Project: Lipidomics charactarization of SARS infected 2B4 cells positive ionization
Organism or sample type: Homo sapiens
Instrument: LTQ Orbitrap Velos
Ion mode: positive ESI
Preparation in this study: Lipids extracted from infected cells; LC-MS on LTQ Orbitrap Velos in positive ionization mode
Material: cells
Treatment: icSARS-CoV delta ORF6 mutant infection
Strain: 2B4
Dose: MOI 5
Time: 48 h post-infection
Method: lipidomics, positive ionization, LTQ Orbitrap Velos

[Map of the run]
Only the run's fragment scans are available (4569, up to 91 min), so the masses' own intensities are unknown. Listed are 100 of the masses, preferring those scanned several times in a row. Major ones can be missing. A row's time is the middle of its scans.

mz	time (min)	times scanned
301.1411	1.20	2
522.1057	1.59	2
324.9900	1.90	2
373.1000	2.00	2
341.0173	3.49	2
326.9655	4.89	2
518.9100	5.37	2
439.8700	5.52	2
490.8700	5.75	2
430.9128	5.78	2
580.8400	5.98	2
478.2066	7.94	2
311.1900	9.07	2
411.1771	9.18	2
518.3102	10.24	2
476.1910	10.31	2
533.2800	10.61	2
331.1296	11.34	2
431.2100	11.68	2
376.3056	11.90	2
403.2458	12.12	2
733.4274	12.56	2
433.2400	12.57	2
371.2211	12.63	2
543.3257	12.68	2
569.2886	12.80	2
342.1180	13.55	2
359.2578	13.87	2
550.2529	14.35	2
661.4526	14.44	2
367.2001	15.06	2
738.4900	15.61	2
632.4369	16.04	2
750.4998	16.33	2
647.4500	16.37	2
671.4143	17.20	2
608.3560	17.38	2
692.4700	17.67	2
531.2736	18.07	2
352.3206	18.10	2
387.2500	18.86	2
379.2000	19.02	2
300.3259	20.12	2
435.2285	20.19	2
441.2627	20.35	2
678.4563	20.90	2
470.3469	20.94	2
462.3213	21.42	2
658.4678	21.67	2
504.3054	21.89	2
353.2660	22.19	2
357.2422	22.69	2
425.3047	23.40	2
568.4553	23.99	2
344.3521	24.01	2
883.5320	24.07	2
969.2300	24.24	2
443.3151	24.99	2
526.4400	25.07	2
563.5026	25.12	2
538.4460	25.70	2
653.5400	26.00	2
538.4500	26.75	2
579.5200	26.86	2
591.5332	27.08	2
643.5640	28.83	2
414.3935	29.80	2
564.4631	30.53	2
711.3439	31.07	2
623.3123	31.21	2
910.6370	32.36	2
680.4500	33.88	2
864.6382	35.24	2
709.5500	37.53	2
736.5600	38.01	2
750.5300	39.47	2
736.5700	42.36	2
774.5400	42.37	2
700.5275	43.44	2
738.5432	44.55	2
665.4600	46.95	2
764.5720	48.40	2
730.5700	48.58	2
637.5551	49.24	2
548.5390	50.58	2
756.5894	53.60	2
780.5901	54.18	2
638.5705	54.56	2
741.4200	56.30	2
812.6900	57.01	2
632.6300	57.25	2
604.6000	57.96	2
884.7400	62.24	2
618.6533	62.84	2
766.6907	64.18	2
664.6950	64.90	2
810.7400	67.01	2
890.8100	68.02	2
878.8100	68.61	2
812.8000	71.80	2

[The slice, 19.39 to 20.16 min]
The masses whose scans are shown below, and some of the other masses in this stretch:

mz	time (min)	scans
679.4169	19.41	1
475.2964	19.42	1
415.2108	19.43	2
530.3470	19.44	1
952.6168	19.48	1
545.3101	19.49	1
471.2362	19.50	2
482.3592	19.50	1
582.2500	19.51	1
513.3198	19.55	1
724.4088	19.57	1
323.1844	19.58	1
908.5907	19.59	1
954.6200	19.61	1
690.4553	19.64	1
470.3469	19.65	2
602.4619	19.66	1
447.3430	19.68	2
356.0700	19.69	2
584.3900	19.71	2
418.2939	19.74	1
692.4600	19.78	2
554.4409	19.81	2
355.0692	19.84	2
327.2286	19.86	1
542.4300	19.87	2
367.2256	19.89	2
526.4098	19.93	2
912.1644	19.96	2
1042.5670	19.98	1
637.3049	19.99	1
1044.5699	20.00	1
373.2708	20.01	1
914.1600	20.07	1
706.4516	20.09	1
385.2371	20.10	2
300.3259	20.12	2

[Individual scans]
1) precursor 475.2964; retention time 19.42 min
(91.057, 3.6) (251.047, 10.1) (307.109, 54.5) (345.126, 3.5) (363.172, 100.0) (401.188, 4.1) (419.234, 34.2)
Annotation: Likely formula C28H43O4P ([M+H]+, ion C28H44O4P+). Confidence 0.99. Likely class: Organic phosphoric acids and derivatives.
Candidates for C28H43O4P [M+H]+, with the chance of each:
- bis(2,4-ditert-butylphenyl) hydrogen phosphate, CC(C)(C)c1ccc(OP(=O)(O)Oc2ccc(C(C)(C)C)cc2C(C)(C)C)c(C(C)(C)C)c1 (0.35)
- something else (0.65)
Annotated peaks:
- 251.047: C12H12O4P+
- 307.109: C16H20O4P+
- 363.172: C20H28O4P+
- 419.234: C24H36O4P+

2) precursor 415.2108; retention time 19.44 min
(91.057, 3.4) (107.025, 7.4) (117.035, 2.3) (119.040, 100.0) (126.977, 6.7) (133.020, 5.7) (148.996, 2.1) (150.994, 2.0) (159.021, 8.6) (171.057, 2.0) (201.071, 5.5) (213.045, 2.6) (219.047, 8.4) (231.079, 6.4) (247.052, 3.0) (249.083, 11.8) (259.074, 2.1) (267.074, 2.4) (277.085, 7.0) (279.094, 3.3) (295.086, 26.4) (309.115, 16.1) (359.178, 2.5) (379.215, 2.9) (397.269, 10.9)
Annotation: Ion formula C24H31O6+; adduct and structure open. A better scan would help confirm this. Much of the strong signal is not assigned to this ion.

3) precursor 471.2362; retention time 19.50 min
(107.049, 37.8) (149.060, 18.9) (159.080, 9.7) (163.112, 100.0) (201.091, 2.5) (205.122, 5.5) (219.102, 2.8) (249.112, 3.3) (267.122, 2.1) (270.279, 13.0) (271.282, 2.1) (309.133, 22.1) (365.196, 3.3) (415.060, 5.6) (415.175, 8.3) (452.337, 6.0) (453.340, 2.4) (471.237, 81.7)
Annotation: Likely formula C27H34O7 ([M+H]+, ion C27H35O7+). Confidence 0.75.
Candidates for C27H34O7 [M+H]+, with the chance of each:
- CC(C)(C)c1cc(CCC(=O)OCC2(COC(=O)CCc3ccc(O)cc3)COC2)ccc1O (in silico) (0.17)
- something else (0.83)
Annotated peaks:
- 107.049: C7H7O+
- 149.060: C9H9O2+
- 159.080: C11H11O+
- 163.112: C11H15O+
- 205.122: C13H17O2+
- 309.133: C16H21O6+
- 415.175: C23H27O7+
- 471.237: C27H35O7+ precursor

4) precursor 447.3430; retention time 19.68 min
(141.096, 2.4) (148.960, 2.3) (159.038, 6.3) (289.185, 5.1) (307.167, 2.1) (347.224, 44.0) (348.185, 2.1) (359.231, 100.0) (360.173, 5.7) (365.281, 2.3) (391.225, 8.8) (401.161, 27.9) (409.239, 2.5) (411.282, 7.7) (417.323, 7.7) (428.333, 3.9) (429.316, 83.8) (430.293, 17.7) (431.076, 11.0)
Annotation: Tentative composition C26H48NaO4+. A better scan would help confirm this. Much of the strong signal is not assigned to this ion.

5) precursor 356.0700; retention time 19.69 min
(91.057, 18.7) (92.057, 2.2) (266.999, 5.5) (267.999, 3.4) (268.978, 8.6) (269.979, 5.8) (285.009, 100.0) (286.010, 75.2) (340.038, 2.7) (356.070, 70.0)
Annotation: Reads as inorganic or metal-containing ion. A better scan would help confirm this. Confidence 0.57.

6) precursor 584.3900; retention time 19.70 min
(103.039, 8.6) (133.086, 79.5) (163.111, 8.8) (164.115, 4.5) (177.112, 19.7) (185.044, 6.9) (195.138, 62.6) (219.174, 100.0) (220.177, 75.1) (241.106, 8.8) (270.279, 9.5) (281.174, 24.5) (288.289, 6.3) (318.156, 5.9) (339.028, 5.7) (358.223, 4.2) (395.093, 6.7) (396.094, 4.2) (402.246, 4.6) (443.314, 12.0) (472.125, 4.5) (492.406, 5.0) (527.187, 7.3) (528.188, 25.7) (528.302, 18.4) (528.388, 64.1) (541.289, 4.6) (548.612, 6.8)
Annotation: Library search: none. Formula candidates: C30H54N3O8+ 0.32. By mass alone: 133.086 C6H13O3+, 103.039 C4H7O3+. Often a marker: 133.086 (polyethylene glycol unit); isomers are possible.

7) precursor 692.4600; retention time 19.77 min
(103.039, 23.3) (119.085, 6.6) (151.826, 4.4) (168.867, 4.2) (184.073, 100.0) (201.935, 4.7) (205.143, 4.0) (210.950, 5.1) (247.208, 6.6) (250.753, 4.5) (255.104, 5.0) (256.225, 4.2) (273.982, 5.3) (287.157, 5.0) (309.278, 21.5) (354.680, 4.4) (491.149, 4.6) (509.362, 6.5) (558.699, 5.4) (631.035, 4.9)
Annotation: Precursor ion composition C39H67NO7P+; no structure assigned.
Annotated peaks:
- 103.039: C4H7O3+
- 119.085: C9H11+
- 184.073: C5H15NO4P+
- 309.278: C20H37O2+

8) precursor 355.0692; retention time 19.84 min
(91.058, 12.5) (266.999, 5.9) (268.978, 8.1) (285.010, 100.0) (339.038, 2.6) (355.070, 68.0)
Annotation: Reads as siloxane background ion. Confidence 0.95.

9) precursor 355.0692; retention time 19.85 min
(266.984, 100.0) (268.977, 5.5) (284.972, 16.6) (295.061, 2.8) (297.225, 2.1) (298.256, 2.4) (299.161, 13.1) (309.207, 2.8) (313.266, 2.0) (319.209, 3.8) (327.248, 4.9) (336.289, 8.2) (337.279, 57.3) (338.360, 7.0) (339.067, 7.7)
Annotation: Reads as inorganic or metal-containing ion. Confidence 0.80.

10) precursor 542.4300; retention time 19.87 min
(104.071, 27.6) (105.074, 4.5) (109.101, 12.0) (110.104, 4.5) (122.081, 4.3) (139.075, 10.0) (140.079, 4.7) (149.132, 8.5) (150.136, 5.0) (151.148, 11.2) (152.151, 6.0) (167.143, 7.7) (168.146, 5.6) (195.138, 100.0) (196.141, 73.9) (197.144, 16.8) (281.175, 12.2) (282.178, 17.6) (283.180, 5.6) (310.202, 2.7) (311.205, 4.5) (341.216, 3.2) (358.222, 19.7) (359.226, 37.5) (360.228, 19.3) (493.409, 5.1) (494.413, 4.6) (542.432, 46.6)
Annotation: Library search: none. Formula: undetermined. By mass alone: 167.143 C11H19O+, 151.148 C11H19+, 149.132 C11H17+, 109.101 C8H13+, 104.071 C4H10NO2+.

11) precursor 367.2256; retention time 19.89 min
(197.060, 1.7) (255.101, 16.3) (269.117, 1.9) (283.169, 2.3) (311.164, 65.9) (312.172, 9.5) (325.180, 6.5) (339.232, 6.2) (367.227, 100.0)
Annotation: Tentative composition C24H31O3+. Another ion of the same compound would help confirm this. Confidence 0.58.
Annotated peaks:
- 255.101: C16H15O3+
- 311.164: C20H23O3+
- 312.172: C20H24O3+•
- 325.180: C21H25O3+
- 339.232: C23H31O2+
- 367.227: C24H31O3+ precursor

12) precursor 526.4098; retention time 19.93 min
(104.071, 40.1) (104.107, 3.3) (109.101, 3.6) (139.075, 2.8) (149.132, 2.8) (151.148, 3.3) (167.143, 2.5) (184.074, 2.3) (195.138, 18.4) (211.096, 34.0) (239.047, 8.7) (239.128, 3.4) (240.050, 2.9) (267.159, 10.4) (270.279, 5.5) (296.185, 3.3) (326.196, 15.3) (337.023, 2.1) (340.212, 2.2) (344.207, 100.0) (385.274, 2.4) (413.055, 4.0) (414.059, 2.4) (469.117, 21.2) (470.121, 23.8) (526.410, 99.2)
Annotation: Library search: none. Formula candidates: C30H56NO6+ 0.88. If right, neutral C30H55NO6, [M+H]+. If C30H56NO6+: fragment formulas: 344.207 C17H30NO6+, 326.196 C17H28NO5+, 270.279 C17H36NO+, 267.159 C15H23O4+, 211.096 C11H15O4+, 195.138 C12H19O2+, 104.071 C4H10NO2+.

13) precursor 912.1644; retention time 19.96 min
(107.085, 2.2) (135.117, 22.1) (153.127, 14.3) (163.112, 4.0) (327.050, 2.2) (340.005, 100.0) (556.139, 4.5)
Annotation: Tentatively 3-Hydroxy-3-methylglutaryl-CoA, CC(O)(CC(=O)O)CC(=O)SCCNC(=O)CCNC(=O)C(O)C(C)(C)COP(=O)(O)OP(=O)(O)OCC1OC(n2cnc3c(N)ncnc32)C(O)C1OP(=O)(O)O or a related isomer (C27H44N7O20P3S, [M+H]+). Confidence 0.54.
Candidates for C27H44N7O20P3S [M+H]+, with the chance of each:
- 3-Hydroxy-3-methylglutaryl-CoA, CC(O)(CC(=O)O)CC(=O)SCCNC(=O)CCNC(=O)C(O)C(C)(C)COP(=O)(O)OP(=O)(O)OCC1OC(n2cnc3c(N)ncnc32)C(O)C1OP(=O)(O)O (0.38)
- something else (0.62)
Annotated peaks:
- 135.117: C10H15+

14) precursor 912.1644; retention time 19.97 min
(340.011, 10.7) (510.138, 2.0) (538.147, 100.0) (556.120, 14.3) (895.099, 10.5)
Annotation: [M+H]+ of C27H44N7O20P3S; probably 3-Hydroxy-3-methylglutaryl-CoA, CC(O)(CC(=O)O)CC(=O)SCCNC(=O)CCNC(=O)C(O)C(C)(C)COP(=O)(O)OP(=O)(O)OCC1OC(n2cnc3c(N)ncnc32)C(O)C1OP(=O)(O)O or a near isomer. A better scan would help confirm this. Confidence 0.76.
Candidates for C27H44N7O20P3S [M+H]+, with the chance of each:
- 3-Hydroxy-3-methylglutaryl-CoA, CC(O)(CC(=O)O)CC(=O)SCCNC(=O)CCNC(=O)C(O)C(C)(C)COP(=O)(O)OP(=O)(O)OCC1OC(n2cnc3c(N)ncnc32)C(O)C1OP(=O)(O)O (0.35)
- 3-Hydroxyadipyl-CoA, CC(C)(COP(=O)(O)OP(=O)(O)OCC1OC(n2cnc3c(N)ncnc32)C(O)C1OP(=O)(O)O)C(O)C(=O)NCCC(=O)NCCSC(=O)CC(O)CCC(=O)O (0.07)
- 2-hydroxyadipoyl-CoA, CC(C)(COP(=O)(O)OP(=O)(O)OCC1OC(n2cnc3c(N)ncnc32)C(O)C1OP(=O)(O)O)C(O)C(=O)NCCC(=O)NCCSC(=O)C(O)CCCC(=O)O (0.03)
- something else (0.55)

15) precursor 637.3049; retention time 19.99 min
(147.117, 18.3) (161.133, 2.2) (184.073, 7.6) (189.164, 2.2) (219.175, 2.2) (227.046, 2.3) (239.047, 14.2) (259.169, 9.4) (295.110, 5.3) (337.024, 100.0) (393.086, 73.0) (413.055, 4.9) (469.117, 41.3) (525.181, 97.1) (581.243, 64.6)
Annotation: Likely formula C33H50O8P2 ([M+H]+, ion C33H51O8P2+). Confidence 0.75.
Candidates for C33H50O8P2 [M+H]+, with the chance of each:
- CC(C)(C)c1ccc(OP2(=O)OCC3(CO2)COP(=O)(Oc2ccc(C(C)(C)C)cc2C(C)(C)C)OC3)c(C(C)(C)C)c1 (0.58)
- something else (0.42)
Annotated peaks:
- 147.117: C11H15+
- 239.047: C11H12O4P+
- 259.169: C17H23O2+
- 295.110: C15H20O4P+
- 337.024: C11H15O8P2+
- 393.086: C15H23O8P2+
- 413.055: C17H19O8P2+
- 469.117: C21H27O8P2+
- 525.181: C25H35O8P2+
- 581.243: C29H43O8P2+

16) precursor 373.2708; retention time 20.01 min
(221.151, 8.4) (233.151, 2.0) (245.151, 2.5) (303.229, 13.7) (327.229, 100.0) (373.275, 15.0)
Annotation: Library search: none. Formula candidates: C22H38NaO3+ 0.22. Neutral losses: C2H6O to 327.229.

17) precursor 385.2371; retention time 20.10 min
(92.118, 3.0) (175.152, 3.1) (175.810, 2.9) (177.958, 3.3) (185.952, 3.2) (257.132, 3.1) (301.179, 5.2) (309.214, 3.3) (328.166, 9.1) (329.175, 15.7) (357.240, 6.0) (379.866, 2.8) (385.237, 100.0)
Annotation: Tentative composition C24H33O4+.

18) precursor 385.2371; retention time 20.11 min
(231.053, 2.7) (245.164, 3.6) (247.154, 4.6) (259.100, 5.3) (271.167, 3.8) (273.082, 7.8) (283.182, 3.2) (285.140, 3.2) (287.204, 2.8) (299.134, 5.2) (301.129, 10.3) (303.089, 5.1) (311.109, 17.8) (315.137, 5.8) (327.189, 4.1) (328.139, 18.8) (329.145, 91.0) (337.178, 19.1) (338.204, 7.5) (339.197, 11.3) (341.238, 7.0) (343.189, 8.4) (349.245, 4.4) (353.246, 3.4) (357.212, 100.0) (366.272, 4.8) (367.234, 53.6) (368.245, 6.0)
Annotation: Tentative composition C24H33O4+. A better scan would help confirm this. Much of the strong signal is not assigned to this ion.

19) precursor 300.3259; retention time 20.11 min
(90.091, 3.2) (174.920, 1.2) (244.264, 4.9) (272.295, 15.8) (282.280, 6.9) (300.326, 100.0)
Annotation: Ion formula C19H42NO+; adduct and structure open. Confidence 0.97.
Annotated peaks:
- 90.091: C4H12NO+
- 244.264: C15H34NO+
- 272.295: C17H38NO+
- 300.326: C19H42NO+ precursor

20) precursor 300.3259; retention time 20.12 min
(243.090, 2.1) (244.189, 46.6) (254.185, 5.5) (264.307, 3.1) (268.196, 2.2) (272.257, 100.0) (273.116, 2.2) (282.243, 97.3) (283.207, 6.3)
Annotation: Ion formula C19H42NO+; adduct and structure open. A better scan would help confirm this. Much of the strong signal is not assigned to this ion.

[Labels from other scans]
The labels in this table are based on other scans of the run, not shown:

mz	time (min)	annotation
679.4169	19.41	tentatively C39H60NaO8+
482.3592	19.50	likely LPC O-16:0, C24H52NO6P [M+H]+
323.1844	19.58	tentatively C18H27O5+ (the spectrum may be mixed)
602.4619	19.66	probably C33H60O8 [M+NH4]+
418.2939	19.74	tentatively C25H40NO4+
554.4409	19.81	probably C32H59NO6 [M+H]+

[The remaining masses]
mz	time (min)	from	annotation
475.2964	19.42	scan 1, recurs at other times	probably C28H43O4P [M+H]+ (perhaps background, or a peak's tail)
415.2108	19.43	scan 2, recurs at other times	probably C24H31O6+ (the spectrum may be mixed) (perhaps background, or a peak's tail)
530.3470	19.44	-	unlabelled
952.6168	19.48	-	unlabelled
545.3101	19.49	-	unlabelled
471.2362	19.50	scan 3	probably C27H34O7 [M+H]+
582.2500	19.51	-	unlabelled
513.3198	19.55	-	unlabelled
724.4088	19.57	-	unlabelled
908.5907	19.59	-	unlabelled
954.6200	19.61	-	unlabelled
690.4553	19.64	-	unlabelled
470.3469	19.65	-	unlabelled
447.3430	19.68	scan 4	tentatively C26H48NaO4+ (the spectrum may be mixed)
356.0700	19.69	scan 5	probably an inorganic or metal-containing ion
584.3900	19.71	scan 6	unlabelled
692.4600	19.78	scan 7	C39H67NO7P+
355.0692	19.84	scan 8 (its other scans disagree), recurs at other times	probably a siloxane background ion (perhaps background, or a peak's tail)
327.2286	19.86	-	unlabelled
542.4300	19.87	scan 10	unlabelled
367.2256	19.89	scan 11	tentatively C24H31O3+
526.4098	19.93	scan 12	unlabelled
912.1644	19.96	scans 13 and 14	likely 3-Hydroxy-3-methylglutaryl-CoA or an isomer, C27H44N7O20P3S [M+H]+
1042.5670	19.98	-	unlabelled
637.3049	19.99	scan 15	probably C33H50O8P2 [M+H]+
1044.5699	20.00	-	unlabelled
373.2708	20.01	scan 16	unlabelled
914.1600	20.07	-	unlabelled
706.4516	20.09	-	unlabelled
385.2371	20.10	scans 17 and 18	tentatively C24H33O4+
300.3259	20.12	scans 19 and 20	C19H42NO+